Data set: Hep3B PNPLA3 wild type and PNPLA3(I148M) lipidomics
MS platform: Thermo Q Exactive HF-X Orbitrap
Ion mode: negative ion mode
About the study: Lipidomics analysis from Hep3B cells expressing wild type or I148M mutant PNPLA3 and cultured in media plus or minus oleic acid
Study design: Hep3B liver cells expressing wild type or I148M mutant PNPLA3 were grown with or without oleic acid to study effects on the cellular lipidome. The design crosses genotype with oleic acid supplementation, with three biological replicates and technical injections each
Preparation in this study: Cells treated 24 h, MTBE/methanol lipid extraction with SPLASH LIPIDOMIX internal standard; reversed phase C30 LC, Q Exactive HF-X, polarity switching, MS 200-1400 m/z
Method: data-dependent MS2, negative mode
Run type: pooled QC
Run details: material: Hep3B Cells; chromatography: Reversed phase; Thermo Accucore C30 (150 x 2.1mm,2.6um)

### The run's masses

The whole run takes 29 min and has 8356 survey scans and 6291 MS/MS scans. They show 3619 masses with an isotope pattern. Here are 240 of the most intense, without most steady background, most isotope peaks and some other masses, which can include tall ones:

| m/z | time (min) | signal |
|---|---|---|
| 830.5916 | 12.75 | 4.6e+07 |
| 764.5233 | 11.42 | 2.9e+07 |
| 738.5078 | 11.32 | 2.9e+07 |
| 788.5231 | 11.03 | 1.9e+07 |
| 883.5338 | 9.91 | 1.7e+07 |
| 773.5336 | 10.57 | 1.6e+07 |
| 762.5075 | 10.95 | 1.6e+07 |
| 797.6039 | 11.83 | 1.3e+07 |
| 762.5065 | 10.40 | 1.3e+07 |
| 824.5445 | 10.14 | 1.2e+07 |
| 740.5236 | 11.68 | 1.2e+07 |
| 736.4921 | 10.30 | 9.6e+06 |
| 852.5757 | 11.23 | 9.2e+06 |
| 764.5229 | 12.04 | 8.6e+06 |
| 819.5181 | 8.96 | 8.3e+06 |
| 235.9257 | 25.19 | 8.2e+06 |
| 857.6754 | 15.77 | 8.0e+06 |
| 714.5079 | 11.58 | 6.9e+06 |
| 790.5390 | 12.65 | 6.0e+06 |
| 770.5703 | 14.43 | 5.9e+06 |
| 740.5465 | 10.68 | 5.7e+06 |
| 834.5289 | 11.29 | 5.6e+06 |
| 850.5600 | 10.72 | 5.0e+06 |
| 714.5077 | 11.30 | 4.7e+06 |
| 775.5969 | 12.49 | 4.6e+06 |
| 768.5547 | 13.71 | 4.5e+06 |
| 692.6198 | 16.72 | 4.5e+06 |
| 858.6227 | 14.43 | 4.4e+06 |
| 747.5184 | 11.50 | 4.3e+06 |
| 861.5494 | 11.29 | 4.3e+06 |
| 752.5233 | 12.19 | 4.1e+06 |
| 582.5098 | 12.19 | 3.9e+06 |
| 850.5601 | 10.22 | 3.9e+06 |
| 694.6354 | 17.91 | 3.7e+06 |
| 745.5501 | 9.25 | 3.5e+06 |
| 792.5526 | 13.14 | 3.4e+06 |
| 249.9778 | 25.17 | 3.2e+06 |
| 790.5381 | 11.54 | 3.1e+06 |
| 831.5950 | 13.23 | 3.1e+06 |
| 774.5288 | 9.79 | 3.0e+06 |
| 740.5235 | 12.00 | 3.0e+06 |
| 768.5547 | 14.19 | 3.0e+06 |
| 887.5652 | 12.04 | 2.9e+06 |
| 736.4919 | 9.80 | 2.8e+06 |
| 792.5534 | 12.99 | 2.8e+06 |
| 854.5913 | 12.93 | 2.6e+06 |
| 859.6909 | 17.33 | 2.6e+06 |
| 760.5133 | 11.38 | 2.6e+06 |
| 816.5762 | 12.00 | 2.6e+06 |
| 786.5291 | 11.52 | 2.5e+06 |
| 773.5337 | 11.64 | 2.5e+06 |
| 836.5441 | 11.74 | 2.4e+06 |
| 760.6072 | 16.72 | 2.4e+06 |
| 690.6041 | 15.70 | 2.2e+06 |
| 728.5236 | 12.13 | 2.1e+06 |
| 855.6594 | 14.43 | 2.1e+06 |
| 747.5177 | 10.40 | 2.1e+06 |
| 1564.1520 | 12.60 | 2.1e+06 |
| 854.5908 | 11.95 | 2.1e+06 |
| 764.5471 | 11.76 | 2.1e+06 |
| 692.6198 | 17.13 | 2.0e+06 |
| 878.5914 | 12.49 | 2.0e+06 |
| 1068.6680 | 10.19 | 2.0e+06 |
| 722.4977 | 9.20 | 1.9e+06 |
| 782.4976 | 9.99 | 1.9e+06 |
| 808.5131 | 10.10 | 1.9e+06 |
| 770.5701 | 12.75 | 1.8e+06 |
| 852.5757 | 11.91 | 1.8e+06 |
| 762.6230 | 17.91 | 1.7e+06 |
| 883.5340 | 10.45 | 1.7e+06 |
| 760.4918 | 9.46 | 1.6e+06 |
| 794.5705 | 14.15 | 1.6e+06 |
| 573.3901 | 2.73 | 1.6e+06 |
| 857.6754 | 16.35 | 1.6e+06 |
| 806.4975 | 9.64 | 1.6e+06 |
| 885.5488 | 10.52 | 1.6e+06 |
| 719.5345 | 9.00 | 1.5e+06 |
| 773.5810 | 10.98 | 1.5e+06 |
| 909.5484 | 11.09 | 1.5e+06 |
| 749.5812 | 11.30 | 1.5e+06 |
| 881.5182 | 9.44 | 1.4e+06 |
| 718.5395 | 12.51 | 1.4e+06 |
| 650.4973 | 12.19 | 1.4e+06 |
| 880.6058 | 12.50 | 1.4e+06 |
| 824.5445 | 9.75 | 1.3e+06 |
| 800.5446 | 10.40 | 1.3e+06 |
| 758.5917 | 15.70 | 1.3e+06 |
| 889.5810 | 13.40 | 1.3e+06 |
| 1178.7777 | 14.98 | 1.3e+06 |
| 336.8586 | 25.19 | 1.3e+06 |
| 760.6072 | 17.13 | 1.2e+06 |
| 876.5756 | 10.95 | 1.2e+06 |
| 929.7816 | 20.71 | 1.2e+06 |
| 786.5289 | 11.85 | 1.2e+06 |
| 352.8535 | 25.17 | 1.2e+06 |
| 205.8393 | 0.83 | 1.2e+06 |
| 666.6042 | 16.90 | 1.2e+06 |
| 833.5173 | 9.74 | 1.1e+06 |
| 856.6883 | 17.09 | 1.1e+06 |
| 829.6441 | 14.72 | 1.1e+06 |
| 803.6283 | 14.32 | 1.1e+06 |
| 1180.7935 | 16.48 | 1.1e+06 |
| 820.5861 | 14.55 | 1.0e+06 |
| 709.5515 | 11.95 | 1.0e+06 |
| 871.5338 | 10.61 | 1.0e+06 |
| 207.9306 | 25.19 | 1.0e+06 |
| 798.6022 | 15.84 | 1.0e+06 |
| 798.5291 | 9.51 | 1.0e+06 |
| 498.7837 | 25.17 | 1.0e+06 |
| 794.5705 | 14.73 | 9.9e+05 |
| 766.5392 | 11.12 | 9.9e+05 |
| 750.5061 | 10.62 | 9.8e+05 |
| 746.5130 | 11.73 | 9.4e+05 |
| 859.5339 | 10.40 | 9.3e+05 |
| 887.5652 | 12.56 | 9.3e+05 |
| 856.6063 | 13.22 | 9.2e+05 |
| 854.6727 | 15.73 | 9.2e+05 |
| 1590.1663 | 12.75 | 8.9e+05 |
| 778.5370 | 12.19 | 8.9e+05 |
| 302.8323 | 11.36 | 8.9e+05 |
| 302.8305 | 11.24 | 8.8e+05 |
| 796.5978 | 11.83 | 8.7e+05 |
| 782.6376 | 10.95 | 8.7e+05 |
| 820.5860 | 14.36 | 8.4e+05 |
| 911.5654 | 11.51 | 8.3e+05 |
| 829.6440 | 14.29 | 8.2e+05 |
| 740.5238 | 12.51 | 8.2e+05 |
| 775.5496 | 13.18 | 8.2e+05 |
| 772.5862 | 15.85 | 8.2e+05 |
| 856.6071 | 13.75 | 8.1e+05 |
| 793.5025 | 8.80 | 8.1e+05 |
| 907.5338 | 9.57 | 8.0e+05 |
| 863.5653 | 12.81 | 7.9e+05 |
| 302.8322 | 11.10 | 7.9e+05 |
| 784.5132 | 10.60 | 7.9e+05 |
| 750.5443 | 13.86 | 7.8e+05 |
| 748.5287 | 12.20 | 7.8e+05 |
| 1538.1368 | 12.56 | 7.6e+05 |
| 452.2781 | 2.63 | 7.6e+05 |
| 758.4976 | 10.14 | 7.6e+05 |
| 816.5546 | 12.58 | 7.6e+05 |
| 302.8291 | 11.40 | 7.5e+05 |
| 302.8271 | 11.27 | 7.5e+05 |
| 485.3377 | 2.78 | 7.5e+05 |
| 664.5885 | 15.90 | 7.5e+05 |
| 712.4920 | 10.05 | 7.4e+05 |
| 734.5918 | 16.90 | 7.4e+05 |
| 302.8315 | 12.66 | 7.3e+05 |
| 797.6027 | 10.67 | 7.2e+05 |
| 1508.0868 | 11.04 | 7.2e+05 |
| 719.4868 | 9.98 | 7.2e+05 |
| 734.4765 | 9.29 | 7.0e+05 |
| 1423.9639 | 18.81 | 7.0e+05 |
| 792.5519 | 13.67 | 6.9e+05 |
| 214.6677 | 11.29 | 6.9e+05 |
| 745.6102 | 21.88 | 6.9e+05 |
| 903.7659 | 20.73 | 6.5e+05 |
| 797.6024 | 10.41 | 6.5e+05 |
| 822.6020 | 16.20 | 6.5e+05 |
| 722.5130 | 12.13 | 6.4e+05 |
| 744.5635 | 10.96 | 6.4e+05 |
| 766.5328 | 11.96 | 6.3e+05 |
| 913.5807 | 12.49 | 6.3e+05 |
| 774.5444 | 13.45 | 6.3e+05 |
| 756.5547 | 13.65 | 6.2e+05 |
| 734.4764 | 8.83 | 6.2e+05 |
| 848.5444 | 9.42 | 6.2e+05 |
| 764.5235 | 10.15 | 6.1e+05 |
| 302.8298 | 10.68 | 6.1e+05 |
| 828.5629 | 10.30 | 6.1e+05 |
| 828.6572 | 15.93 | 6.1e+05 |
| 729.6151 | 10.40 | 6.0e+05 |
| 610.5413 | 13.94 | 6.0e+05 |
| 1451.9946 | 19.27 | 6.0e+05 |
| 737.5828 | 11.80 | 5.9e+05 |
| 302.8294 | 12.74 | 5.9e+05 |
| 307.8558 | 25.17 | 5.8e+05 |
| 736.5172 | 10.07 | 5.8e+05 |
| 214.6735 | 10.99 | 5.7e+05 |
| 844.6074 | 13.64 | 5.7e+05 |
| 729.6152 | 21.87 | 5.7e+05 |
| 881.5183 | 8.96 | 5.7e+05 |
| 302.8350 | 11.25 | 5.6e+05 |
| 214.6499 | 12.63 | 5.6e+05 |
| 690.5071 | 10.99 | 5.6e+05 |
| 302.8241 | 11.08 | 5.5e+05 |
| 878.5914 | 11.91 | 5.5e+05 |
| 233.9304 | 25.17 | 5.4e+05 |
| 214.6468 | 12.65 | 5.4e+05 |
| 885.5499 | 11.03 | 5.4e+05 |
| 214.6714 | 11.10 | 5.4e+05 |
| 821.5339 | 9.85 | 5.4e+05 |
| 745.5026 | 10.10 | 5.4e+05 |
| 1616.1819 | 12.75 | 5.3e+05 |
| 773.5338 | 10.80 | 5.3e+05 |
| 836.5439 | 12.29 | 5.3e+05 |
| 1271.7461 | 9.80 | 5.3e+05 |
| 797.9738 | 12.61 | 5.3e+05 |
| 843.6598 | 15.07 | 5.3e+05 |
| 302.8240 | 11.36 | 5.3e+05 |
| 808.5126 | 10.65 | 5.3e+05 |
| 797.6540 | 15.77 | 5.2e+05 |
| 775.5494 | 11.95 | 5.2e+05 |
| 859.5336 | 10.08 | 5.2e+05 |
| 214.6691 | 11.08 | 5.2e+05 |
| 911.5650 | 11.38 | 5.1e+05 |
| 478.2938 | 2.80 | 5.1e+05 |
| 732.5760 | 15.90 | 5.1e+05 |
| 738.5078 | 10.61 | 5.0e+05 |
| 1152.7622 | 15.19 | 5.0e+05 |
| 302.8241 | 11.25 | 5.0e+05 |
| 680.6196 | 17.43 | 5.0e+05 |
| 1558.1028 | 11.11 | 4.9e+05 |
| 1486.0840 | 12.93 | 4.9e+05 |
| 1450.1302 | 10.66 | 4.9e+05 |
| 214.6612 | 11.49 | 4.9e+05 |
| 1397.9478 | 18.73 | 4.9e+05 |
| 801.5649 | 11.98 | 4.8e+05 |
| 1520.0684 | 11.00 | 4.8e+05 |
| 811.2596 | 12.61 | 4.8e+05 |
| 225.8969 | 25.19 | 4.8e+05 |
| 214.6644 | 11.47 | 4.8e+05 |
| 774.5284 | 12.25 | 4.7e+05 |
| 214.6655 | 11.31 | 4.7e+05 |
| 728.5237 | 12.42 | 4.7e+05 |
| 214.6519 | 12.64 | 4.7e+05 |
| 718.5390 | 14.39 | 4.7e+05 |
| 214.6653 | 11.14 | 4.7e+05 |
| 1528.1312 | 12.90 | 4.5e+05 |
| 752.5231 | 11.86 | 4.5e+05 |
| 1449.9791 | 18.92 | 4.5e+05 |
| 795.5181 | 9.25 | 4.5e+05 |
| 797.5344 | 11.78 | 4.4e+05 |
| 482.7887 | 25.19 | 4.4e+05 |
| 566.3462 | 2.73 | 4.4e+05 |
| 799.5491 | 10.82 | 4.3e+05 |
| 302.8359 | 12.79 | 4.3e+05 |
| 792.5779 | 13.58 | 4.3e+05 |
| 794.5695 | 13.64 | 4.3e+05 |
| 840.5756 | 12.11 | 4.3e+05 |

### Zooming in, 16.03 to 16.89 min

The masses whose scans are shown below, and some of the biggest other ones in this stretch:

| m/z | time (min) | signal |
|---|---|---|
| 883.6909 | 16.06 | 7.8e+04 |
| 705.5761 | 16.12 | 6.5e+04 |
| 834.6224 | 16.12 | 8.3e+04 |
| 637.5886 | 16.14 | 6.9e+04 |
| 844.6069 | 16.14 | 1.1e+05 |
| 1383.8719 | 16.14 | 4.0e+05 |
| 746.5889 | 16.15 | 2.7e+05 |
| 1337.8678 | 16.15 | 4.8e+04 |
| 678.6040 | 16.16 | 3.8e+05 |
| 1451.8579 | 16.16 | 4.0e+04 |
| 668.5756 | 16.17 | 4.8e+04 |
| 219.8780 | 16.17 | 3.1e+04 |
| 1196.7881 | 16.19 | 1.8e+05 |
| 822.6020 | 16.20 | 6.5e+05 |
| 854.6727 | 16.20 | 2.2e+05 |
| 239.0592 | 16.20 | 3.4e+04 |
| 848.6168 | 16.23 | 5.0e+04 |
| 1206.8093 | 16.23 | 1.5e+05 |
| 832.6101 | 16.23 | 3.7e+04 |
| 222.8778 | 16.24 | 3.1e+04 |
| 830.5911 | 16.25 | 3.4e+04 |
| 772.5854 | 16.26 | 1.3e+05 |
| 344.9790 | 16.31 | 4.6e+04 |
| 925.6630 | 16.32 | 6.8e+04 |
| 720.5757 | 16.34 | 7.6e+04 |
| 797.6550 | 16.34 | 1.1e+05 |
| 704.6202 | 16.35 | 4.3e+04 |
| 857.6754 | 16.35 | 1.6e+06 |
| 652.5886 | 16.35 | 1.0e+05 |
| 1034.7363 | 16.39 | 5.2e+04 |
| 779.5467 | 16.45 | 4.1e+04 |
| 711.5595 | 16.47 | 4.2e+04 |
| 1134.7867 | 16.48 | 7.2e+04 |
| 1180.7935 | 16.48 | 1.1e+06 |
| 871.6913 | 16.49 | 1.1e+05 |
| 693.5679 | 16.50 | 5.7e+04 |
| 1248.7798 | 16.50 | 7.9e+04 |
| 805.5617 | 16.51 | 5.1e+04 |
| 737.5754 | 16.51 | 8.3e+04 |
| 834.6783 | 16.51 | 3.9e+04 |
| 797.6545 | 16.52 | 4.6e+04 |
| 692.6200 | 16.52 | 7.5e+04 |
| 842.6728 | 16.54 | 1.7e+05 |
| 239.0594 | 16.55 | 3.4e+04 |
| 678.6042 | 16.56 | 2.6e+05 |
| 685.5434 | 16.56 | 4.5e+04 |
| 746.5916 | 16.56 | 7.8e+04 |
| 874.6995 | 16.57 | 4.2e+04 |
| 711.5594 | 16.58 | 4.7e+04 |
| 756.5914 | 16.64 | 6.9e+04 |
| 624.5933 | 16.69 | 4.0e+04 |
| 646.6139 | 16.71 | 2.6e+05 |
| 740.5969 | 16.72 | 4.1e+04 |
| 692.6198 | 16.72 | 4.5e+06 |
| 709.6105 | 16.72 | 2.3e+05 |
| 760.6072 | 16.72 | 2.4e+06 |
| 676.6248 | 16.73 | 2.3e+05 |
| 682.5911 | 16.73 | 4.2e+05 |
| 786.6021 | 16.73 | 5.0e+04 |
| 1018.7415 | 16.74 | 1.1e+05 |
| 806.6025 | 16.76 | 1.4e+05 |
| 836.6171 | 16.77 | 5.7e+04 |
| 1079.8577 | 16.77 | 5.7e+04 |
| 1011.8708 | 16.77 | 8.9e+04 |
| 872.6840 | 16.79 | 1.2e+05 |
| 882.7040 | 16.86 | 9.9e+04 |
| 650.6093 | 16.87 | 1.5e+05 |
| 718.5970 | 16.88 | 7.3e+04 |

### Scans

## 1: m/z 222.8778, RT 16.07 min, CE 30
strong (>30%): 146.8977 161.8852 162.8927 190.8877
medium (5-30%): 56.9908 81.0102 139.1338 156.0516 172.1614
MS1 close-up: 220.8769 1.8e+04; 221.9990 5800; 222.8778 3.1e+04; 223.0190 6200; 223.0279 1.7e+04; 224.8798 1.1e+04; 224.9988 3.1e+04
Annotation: Reads as inorganic or metal-containing ion.

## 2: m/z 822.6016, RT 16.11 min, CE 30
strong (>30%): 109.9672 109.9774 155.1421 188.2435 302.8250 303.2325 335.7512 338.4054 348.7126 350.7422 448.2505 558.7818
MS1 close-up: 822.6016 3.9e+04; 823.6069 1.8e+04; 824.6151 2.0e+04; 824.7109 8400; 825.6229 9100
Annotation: Ion formula probably C47H85NO8P-.

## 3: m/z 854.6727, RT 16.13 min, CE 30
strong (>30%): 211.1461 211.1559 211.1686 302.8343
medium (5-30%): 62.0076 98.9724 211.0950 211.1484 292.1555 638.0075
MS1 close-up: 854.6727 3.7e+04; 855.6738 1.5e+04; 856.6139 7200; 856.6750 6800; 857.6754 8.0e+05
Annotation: Ion formula probably C49H92NO10-.

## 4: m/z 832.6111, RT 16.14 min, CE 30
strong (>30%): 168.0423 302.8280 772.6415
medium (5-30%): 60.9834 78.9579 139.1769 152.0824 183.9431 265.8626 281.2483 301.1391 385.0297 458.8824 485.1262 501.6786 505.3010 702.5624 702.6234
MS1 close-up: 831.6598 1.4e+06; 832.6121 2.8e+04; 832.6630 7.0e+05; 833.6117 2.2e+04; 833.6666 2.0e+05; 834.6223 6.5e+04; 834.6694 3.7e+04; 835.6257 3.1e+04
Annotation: Unassigned. The spectrum may be mixed.

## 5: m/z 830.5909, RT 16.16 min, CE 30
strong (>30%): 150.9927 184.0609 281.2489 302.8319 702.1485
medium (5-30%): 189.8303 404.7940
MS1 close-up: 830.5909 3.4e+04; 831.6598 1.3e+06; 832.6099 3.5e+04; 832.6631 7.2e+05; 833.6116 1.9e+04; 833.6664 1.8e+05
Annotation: Ion formula probably C45H85NO10P-. Some main peaks are unassigned, so the spectrum may be mixed.

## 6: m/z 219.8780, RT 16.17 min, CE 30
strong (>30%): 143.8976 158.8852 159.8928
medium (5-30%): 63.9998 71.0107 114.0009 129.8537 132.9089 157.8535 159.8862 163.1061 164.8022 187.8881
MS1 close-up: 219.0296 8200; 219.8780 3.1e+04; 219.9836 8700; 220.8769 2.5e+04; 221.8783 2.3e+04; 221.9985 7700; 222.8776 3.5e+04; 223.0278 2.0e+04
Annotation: Reads as inorganic or metal-containing ion.

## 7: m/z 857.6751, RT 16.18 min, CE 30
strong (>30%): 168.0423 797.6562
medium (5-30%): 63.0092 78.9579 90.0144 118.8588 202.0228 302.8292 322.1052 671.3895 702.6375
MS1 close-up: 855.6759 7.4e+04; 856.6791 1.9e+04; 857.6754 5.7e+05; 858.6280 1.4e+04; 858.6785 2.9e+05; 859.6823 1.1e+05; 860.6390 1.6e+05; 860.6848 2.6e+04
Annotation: Lipid: SM 42:2;O2 (C47H93N2O6P, [M+HCOO]-).
Annotated peaks: 63.0092: CH3O3-; 168.0423: C4H11NO4P-; 322.1052: C12H21NO7P-

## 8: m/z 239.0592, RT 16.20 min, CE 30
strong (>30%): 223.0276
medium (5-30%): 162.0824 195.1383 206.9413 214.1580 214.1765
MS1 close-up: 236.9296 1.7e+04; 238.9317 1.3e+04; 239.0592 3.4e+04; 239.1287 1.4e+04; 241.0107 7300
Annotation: Ranked ion formulas (unconfirmed): C8H15O6S-, score 0.19.

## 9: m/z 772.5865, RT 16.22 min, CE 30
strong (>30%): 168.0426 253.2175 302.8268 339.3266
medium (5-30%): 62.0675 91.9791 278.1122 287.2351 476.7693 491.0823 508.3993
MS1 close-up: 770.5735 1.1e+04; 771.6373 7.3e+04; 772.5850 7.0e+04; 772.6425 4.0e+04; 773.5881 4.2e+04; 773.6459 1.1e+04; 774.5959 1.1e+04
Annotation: Tentatively the lipid PE 38:1 (C43H84NO8P, [M-H]-).
Annotated peaks: 168.0426: C4H11NO4P-; 253.2175: C16H29O2-; 339.3266: C22H43O2-; 508.3993: C30H54NO5-

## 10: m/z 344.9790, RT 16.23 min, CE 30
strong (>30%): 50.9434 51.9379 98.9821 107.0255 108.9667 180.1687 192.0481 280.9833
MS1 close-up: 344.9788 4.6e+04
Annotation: Reads as inorganic or metal-containing ion.

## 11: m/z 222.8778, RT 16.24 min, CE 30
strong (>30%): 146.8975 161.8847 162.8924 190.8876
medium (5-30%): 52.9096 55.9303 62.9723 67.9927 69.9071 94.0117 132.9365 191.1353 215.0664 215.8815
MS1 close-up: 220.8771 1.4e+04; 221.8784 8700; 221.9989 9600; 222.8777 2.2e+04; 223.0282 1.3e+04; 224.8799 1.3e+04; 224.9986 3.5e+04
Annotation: Reads as inorganic or metal-containing ion.

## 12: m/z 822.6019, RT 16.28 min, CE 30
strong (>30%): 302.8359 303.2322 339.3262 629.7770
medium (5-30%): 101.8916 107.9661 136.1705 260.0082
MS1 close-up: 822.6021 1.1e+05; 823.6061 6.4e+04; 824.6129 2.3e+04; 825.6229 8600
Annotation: Likely formula C47H86NO8P ([M-H]-, ion C47H85NO8P-).
Annotated peaks: 260.0082: C9H9O7P-•; 303.2322: C20H31O2-; 339.3262: C22H43O2-

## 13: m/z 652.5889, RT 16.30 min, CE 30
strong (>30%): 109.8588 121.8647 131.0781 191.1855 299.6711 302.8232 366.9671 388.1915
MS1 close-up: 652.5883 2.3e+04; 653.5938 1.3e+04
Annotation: Reads as inorganic or metal-containing ion.

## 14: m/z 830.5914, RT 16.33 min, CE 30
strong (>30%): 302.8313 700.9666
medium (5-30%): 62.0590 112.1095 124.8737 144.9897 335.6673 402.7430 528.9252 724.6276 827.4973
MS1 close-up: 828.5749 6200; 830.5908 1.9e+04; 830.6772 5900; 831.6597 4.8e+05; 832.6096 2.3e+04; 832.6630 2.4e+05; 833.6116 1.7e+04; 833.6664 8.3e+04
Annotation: Ion formula probably C45H85NO10P-. Some main peaks are unassigned, so the spectrum may be mixed.

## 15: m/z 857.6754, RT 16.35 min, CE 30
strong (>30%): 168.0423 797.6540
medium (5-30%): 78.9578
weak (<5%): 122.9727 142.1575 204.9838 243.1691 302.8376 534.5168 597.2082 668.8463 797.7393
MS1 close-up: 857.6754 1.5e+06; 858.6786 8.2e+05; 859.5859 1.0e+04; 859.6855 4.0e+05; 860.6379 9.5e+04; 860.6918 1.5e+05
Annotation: sphingomyelin; SM 42:2;O2; C47H93N2O6P; [M+HCOO]-.
Annotated peaks: 168.0423: C4H11NO4P-; 797.6540: C46H90N2O6P- (C2H4O2 lost)

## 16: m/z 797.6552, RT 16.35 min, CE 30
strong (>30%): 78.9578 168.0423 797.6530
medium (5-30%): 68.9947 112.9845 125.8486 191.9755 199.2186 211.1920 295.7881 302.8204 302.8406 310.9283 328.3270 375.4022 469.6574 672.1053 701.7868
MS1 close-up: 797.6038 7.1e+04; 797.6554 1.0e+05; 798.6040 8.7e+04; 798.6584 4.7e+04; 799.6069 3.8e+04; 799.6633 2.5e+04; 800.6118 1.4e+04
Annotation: Comes out with scan 15, which has this ion among its fragments, so it may be a piece formed before the scan. Without that clue: Ion formula probably C46H90N2O6P-. This scan alone may not settle the call.

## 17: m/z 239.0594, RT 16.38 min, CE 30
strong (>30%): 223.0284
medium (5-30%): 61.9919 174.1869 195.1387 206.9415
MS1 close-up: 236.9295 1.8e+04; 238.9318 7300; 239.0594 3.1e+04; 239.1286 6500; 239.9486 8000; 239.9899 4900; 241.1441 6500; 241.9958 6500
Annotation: Ranked ion formulas (unconfirmed): C8H15O6S-, score 0.28.

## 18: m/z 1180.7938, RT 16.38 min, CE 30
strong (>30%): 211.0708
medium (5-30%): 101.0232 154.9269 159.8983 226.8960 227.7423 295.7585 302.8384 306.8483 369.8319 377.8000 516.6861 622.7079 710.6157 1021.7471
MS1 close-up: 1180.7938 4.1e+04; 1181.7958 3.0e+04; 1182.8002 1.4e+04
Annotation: Ion formula probably C61H114NO20-.

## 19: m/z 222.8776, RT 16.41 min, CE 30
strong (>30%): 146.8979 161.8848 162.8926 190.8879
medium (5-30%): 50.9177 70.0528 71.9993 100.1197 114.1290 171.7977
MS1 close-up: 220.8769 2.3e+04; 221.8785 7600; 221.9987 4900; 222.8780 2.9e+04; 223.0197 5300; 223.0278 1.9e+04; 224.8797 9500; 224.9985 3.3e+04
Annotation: Reads as inorganic or metal-containing ion.

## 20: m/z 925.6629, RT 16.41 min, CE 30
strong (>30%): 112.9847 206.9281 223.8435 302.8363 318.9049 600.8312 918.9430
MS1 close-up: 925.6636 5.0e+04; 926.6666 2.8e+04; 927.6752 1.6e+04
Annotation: This mass peaks at the same time as that of scan 7, and the two masses fit one molecule, C47H93N2O6P, as [M+HCOO]- there and [M+HCOO+HCOONa]- here. That would make the ion C49H95N2NaO10P-.

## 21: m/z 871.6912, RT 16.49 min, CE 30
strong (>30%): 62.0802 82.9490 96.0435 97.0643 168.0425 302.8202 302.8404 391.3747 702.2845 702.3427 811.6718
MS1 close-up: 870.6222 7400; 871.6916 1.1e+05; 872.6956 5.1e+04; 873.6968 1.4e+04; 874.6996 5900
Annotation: Lipid: SM 43:2;O2 (C48H95N2O6P, [M+HCOO]-).
Annotated peaks: 168.0425: C4H11NO4P-

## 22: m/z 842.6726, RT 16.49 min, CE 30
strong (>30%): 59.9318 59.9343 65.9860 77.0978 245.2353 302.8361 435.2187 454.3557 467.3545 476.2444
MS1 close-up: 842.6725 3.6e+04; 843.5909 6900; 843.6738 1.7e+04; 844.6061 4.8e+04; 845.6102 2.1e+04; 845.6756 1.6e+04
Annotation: Ion formula probably C48H92NO10-. Some main peaks are unassigned, so the spectrum may be mixed.

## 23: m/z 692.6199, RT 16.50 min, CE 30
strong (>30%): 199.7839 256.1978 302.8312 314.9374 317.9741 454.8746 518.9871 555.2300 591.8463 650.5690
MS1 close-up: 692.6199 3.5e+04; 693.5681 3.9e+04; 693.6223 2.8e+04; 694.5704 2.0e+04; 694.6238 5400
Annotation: Ion formula probably C43H82NO5-. Some main peaks are unassigned, so the spectrum may be mixed.

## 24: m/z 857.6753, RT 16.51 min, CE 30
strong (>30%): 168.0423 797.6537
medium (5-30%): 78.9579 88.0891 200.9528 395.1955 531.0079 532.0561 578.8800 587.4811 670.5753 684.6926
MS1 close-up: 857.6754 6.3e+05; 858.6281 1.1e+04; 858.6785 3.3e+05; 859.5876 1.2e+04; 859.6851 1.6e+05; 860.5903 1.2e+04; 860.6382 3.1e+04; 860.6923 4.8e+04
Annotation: Lipid: SM 42:2;O2 (C47H93N2O6P, [M+HCOO]-).
Annotated peaks: 168.0423: C4H11NO4P-; 395.1955: C16H32N2O7P-; 587.4811: C34H68O5P-; 797.6537: C46H90N2O6P- (C2H4O2 lost)

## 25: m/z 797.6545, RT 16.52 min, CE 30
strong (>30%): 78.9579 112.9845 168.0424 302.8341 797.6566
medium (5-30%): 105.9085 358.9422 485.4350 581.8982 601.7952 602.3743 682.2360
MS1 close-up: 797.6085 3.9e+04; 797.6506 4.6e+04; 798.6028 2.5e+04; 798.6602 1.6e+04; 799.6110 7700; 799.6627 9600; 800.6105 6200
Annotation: Probably SM 41:2;O2, C46H91N2O6P, as [M-H]-. Some main peaks are unassigned, so the spectrum may be mixed.

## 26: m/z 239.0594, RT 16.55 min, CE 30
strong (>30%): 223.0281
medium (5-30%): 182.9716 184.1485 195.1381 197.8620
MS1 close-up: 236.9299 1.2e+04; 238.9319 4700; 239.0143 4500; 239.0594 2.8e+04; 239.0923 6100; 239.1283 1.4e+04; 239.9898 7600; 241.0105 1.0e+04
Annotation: Ranked ion formulas (unconfirmed): C8H15O6S-, score 0.29. The spectrum may be mixed.

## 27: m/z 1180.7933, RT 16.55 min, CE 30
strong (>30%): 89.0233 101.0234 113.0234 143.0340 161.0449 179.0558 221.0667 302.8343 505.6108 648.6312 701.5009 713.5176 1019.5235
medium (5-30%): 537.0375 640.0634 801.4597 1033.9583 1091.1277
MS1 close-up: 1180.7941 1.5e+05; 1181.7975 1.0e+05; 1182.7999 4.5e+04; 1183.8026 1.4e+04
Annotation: Ion formula probably C61H114NO20-.

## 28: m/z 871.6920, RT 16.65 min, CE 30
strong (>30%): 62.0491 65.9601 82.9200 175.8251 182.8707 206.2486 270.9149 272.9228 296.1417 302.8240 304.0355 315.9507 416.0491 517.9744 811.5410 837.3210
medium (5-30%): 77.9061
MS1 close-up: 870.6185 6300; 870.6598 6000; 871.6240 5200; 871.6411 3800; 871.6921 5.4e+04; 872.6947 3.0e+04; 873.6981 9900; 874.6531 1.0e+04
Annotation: Ion formula probably C49H96N2O8P-. This scan alone may not settle the call. Some main peaks are unassigned, so the spectrum may be mixed.

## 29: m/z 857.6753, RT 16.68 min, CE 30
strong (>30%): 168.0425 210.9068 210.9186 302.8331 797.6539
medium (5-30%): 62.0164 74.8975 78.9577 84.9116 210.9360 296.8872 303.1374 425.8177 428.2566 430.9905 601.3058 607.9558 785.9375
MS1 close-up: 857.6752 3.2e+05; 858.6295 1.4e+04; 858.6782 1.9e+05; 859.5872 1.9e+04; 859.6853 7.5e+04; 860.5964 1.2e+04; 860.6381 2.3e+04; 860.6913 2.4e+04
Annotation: sphingomyelin; SM 42:2;O2; C47H93N2O6P; [M+HCOO]-.
Annotated peaks: 168.0425: C4H11NO4P-; 428.2566: C22H39NO5P-; 797.6539: C46H90N2O6P- (C2H4O2 lost)

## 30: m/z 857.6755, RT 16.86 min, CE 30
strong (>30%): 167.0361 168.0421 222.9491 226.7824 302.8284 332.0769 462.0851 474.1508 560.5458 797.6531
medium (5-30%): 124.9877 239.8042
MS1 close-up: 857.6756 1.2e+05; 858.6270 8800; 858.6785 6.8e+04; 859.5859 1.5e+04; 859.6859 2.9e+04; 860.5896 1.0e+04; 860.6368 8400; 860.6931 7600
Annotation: sphingomyelin; SM 42:2;O2; C47H93N2O6P; [M+HCOO]-. Only the total of carbons and double bonds is known.
Annotated peaks: 168.0421: C4H11NO4P-; 797.6531: C46H90N2O6P- (C2H4O2 lost)

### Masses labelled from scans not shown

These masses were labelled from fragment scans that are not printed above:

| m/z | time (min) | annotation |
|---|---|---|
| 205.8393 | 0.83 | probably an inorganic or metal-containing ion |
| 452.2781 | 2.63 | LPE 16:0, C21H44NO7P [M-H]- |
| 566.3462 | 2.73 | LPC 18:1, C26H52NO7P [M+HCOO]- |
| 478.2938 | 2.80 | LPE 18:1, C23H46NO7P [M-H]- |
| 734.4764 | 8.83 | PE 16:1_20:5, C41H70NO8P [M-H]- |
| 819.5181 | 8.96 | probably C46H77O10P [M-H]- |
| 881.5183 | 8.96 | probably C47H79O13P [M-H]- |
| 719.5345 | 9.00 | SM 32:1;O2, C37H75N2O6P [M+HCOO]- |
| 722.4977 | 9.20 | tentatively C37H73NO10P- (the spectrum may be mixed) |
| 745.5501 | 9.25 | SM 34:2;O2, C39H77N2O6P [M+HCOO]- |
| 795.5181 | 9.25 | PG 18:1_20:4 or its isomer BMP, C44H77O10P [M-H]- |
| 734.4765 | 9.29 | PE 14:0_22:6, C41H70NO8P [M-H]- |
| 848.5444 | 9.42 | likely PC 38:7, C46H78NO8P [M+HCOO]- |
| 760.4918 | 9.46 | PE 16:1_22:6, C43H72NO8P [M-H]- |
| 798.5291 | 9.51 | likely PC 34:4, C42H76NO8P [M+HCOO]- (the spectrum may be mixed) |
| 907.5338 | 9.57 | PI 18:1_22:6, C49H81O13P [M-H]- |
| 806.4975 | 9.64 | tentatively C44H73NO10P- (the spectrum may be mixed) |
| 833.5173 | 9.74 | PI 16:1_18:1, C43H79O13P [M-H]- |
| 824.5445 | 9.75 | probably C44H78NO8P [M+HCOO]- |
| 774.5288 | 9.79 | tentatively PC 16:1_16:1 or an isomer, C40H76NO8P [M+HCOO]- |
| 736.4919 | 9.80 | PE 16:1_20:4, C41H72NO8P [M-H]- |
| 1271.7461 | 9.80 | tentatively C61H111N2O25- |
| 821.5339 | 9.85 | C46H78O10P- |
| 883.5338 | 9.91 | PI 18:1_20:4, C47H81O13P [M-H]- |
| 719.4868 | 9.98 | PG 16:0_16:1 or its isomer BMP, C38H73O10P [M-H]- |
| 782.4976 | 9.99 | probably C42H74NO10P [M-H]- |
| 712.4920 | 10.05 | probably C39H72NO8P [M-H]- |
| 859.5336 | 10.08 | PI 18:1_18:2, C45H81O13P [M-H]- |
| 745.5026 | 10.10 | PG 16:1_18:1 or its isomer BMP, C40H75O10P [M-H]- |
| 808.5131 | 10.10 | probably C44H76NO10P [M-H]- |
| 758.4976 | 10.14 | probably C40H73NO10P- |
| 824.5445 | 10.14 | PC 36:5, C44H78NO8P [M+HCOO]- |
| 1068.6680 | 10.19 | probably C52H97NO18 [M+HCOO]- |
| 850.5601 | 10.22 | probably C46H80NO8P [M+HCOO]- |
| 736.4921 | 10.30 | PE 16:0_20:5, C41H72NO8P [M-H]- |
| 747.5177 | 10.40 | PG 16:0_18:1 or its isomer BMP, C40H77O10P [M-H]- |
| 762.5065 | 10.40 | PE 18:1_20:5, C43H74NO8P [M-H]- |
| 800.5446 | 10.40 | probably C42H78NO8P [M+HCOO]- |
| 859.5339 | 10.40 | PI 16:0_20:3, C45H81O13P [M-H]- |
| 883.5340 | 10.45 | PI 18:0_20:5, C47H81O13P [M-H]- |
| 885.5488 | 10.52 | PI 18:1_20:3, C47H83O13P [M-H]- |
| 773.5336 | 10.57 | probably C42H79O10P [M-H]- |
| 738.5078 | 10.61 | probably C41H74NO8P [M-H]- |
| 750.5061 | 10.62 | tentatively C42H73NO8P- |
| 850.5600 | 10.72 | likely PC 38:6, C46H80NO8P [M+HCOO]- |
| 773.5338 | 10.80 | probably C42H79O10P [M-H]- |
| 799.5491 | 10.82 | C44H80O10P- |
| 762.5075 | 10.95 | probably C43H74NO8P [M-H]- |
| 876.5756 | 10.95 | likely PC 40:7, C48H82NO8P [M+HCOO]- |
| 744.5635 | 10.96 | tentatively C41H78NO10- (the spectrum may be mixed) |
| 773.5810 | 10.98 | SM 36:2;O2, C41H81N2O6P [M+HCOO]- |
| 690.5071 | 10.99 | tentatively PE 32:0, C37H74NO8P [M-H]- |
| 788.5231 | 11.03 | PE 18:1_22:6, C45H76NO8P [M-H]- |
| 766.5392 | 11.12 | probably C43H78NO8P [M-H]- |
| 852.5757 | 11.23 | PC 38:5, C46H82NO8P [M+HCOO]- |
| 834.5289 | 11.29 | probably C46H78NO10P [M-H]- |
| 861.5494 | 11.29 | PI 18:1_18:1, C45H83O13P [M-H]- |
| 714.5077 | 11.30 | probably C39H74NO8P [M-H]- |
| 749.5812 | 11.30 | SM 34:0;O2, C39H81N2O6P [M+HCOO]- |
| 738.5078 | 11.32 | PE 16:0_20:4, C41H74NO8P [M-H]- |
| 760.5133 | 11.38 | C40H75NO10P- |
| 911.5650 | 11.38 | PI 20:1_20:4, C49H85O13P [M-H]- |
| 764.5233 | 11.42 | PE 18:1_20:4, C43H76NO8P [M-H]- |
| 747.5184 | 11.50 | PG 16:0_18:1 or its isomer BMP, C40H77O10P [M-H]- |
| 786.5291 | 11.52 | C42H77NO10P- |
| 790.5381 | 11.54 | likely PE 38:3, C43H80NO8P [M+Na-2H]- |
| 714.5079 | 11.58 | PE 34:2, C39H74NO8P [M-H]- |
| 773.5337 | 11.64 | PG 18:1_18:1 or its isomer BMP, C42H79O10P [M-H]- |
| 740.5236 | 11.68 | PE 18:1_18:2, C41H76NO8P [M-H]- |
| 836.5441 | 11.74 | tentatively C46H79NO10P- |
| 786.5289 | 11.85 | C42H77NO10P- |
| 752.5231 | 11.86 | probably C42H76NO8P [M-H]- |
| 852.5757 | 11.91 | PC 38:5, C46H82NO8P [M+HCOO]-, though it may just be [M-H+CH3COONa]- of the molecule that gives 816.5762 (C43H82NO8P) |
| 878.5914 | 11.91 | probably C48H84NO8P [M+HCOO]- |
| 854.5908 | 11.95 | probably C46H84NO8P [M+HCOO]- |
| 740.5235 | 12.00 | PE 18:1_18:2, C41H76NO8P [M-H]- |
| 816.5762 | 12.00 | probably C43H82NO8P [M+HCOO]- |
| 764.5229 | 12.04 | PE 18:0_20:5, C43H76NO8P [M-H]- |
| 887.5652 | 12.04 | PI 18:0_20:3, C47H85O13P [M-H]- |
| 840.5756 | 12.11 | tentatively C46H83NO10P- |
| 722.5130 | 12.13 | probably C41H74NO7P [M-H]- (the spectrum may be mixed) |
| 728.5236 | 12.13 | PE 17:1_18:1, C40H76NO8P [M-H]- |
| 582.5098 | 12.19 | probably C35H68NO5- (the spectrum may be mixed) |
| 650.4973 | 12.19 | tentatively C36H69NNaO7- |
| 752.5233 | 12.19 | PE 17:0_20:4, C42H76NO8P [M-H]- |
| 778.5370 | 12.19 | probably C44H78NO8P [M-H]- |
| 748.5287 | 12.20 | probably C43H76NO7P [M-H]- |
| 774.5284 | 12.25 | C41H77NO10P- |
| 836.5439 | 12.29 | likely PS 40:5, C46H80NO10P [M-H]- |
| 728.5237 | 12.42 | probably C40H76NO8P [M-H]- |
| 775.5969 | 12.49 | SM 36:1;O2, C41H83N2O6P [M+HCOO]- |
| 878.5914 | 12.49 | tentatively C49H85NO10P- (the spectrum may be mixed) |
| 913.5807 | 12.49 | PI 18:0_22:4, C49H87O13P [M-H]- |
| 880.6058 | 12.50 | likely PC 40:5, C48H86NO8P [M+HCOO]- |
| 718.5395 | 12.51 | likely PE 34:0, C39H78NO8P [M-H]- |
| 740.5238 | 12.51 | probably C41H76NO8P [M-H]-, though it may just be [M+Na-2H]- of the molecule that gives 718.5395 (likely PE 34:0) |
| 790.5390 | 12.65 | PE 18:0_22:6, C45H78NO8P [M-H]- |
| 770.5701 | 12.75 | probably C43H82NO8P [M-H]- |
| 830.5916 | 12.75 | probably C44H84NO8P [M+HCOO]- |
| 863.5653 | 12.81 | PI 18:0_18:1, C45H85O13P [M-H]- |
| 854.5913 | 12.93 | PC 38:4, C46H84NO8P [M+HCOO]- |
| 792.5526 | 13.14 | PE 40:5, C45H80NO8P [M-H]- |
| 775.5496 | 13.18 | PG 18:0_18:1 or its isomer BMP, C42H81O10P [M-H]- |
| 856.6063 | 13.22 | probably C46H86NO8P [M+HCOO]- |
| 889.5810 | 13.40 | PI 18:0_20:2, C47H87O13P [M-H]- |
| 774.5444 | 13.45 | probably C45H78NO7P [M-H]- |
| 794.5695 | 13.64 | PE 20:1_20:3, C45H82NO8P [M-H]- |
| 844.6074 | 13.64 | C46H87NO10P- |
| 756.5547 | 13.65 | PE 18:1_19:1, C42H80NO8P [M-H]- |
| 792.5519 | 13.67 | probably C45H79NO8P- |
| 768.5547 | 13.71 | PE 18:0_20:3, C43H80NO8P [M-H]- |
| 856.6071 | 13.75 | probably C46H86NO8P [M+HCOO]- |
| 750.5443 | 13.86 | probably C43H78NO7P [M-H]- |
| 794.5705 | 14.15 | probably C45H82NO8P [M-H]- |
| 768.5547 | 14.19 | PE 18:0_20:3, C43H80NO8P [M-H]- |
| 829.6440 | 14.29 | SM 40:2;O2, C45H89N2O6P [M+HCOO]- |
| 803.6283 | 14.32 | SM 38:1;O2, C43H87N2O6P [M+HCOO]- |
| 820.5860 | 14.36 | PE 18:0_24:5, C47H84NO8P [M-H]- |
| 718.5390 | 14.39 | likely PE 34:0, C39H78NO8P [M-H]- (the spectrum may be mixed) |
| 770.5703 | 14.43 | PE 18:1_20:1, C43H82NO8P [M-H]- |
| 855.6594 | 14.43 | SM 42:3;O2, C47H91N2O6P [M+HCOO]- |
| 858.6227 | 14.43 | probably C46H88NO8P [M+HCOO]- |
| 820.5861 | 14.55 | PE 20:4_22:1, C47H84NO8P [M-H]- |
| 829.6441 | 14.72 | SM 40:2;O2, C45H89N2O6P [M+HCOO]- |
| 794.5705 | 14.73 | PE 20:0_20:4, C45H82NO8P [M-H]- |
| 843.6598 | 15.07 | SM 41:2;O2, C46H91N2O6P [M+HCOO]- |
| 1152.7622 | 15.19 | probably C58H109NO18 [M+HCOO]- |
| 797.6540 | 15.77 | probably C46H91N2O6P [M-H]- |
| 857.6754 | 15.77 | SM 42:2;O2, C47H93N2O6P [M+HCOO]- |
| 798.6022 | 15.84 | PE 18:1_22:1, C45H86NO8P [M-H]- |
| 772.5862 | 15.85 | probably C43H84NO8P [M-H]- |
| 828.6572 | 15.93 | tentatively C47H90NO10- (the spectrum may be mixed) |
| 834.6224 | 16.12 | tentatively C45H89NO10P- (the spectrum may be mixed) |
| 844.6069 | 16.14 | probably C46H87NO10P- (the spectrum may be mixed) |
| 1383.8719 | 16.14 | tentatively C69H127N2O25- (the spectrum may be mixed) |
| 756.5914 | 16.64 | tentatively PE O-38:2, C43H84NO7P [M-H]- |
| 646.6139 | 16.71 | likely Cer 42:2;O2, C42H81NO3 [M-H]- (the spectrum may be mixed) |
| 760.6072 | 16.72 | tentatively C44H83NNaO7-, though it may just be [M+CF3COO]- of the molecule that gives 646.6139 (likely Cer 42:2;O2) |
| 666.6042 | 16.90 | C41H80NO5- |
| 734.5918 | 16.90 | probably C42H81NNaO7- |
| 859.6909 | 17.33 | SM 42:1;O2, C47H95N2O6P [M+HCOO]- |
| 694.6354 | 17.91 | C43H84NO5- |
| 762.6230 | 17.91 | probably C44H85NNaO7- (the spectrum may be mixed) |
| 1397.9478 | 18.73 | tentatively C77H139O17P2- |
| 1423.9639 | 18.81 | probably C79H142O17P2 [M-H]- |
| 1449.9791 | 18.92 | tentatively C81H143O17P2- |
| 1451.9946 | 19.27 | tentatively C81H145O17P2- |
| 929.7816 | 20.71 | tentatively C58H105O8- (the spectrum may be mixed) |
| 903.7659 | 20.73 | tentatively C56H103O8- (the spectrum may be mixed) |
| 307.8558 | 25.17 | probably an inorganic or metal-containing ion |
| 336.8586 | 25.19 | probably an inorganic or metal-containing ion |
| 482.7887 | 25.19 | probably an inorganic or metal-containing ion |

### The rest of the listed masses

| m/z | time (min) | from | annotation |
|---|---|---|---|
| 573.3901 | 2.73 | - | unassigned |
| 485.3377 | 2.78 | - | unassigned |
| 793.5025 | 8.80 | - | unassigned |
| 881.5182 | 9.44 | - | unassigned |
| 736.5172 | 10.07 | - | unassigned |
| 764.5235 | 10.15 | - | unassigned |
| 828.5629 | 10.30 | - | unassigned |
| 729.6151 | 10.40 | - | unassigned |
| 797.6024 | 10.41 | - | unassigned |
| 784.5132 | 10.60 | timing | probably [M+HCOO]- of the molecule that gives 738.5078 (C41H74NO8P) |
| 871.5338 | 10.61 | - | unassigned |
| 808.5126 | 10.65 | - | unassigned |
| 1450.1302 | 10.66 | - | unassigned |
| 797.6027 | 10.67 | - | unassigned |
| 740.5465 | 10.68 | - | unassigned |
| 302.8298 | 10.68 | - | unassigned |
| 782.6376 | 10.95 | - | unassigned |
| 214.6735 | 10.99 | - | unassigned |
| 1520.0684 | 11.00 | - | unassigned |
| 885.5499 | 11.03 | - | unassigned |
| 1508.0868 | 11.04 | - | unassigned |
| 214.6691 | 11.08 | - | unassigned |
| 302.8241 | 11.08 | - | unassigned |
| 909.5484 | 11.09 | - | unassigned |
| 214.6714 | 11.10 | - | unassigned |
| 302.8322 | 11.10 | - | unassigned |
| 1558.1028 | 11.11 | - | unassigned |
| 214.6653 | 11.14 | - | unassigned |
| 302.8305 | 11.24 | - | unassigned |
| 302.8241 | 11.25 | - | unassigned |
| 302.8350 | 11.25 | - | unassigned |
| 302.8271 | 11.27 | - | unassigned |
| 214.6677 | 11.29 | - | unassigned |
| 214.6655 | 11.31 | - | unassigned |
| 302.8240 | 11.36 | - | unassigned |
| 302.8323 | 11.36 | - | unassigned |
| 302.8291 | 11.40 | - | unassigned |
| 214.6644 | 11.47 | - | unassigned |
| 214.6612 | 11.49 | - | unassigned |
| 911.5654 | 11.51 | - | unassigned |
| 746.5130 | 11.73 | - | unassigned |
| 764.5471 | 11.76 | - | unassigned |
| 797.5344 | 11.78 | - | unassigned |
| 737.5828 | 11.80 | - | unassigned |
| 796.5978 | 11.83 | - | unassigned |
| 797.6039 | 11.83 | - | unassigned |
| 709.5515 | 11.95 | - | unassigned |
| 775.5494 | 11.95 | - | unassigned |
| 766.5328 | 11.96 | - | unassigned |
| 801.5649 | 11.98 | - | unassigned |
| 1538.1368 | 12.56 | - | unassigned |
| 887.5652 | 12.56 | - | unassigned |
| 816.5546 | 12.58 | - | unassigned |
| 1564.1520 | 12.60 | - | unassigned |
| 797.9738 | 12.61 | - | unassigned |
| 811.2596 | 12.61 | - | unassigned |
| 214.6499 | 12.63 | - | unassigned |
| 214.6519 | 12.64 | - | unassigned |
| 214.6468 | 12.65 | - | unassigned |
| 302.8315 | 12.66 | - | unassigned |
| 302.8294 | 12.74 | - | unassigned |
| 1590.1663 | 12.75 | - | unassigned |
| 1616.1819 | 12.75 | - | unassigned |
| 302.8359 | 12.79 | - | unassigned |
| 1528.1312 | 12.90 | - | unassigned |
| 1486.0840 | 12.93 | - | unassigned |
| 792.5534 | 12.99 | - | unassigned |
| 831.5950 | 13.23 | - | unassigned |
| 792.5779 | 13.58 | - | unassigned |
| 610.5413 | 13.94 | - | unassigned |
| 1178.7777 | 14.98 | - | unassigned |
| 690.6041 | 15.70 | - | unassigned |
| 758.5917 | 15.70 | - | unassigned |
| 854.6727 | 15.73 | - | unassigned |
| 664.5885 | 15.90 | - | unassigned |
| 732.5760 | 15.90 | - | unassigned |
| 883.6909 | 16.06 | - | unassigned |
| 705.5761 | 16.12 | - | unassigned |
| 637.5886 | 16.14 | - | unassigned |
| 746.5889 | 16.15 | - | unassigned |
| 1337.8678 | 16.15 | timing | probably [M-H]- of the molecule that gives 1383.8719 (tentatively C68H126N2O23) |
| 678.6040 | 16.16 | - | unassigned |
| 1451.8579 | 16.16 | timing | probably [M+HCOO+HCOONa]- of the molecule that gives 1383.8719 (tentatively C68H126N2O23) |
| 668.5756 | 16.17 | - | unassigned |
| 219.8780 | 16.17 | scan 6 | probably an inorganic or metal-containing ion |
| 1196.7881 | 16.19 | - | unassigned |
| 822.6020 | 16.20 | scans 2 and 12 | probably C47H86NO8P [M-H]- |
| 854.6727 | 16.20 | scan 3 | tentatively C49H92NO10- |
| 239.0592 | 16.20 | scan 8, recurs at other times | unassigned (perhaps background, or a peak's tail) |
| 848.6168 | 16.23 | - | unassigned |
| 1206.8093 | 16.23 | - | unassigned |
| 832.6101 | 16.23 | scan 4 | unassigned |
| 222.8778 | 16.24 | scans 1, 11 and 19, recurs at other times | probably an inorganic or metal-containing ion (perhaps background, or a peak's tail) |
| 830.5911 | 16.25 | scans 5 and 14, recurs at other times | tentatively C45H85NO10P- (the spectrum may be mixed) (perhaps background, or a peak's tail) |
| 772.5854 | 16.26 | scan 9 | tentatively PE 38:1, C43H84NO8P [M-H]- |
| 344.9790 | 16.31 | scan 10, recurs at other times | probably an inorganic or metal-containing ion (perhaps background, or a peak's tail) |
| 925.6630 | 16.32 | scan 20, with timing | probably [M+HCOO+HCOONa]- of the molecule that gives 857.6754 (SM 42:2;O2) |
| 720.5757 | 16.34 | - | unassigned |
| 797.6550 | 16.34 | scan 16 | tentatively C46H90N2O6P- |
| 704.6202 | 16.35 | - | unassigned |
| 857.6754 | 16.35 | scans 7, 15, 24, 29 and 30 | SM 42:2;O2, C47H93N2O6P [M+HCOO]- |
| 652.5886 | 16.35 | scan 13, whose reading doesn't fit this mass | unassigned |
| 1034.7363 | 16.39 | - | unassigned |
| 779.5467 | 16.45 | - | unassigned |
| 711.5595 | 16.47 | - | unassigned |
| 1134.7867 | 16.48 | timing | probably [M-H]- of the molecule that gives 1180.7935 (tentatively C60H113NO18) |
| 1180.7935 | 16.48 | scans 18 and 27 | tentatively C61H114NO20-, which with 1134.7867 and 1248.7798 fits [M+HCOO]- of C60H113NO18 |
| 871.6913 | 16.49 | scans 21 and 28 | SM 43:2;O2, C48H95N2O6P [M+HCOO]- |
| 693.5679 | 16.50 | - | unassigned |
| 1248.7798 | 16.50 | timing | probably [M+HCOO+HCOONa]- of the molecule that gives 1180.7935 (tentatively C60H113NO18) |
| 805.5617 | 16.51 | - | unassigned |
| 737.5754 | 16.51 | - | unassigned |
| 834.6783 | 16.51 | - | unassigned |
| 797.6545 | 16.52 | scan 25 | likely SM 41:2;O2, C46H91N2O6P [M-H]- (the spectrum may be mixed) |
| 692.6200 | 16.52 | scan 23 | tentatively C43H82NO5- (the spectrum may be mixed) |
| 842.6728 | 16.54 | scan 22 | tentatively C48H92NO10- (the spectrum may be mixed) |
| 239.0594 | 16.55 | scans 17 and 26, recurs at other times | unassigned (perhaps background, or a peak's tail) |
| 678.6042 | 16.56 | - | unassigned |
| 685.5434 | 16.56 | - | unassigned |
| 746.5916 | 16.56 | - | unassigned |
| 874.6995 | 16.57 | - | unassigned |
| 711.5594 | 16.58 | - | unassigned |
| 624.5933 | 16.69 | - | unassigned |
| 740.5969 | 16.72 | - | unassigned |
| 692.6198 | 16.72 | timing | probably [M+HCOO]- of the molecule that gives 646.6139 (likely Cer 42:2;O2) |
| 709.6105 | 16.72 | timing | probably [M+NO3]- of the molecule that gives 646.6139 (likely Cer 42:2;O2) |
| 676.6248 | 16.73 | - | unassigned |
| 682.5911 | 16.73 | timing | probably [M+Cl]- of the molecule that gives 646.6139 (likely Cer 42:2;O2) |
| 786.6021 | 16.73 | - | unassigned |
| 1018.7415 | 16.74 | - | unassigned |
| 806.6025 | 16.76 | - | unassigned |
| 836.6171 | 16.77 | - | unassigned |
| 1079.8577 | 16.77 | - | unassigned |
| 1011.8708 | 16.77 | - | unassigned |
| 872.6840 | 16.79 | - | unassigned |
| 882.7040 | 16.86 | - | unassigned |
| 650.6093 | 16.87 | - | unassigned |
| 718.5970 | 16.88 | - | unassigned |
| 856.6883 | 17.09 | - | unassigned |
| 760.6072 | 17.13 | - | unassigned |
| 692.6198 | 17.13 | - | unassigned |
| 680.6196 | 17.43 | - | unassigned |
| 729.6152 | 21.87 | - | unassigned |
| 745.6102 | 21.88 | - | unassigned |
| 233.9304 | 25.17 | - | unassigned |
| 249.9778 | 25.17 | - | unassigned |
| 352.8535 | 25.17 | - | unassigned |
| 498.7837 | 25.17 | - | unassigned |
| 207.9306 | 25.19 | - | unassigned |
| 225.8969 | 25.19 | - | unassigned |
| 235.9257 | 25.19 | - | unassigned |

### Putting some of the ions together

- At 10.61 min, 2 masses probably come from one molecule, C41H74NO8P: 738.5078 [M-H]- and 784.5132 [M+HCOO]-.
- At 16.14 min, 3 masses probably come from one molecule, C68H126N2O23: 1383.8719 [M+HCOO]-, 1337.8678 [M-H]- and 1451.8579 [M+HCOO+HCOONa]-.
- At 16.35 min, 2 masses probably come from one molecule, SM 42:2;O2 (C47H93N2O6P): 857.6754 [M+HCOO]- and 925.6630 [M+HCOO+HCOONa]-.
- At 16.48 min, 3 masses probably come from one molecule, C60H113NO18: 1180.7935 [M+HCOO]-, 1134.7867 [M-H]- and 1248.7798 [M+HCOO+HCOONa]-.
- At 16.71 min, 4 masses probably come from one molecule, likely Cer 42:2;O2 (C42H81NO3): 646.6139 [M-H]-, 692.6198 [M+HCOO]-, 682.5911 [M+Cl]- and 709.6105 [M+NO3]-.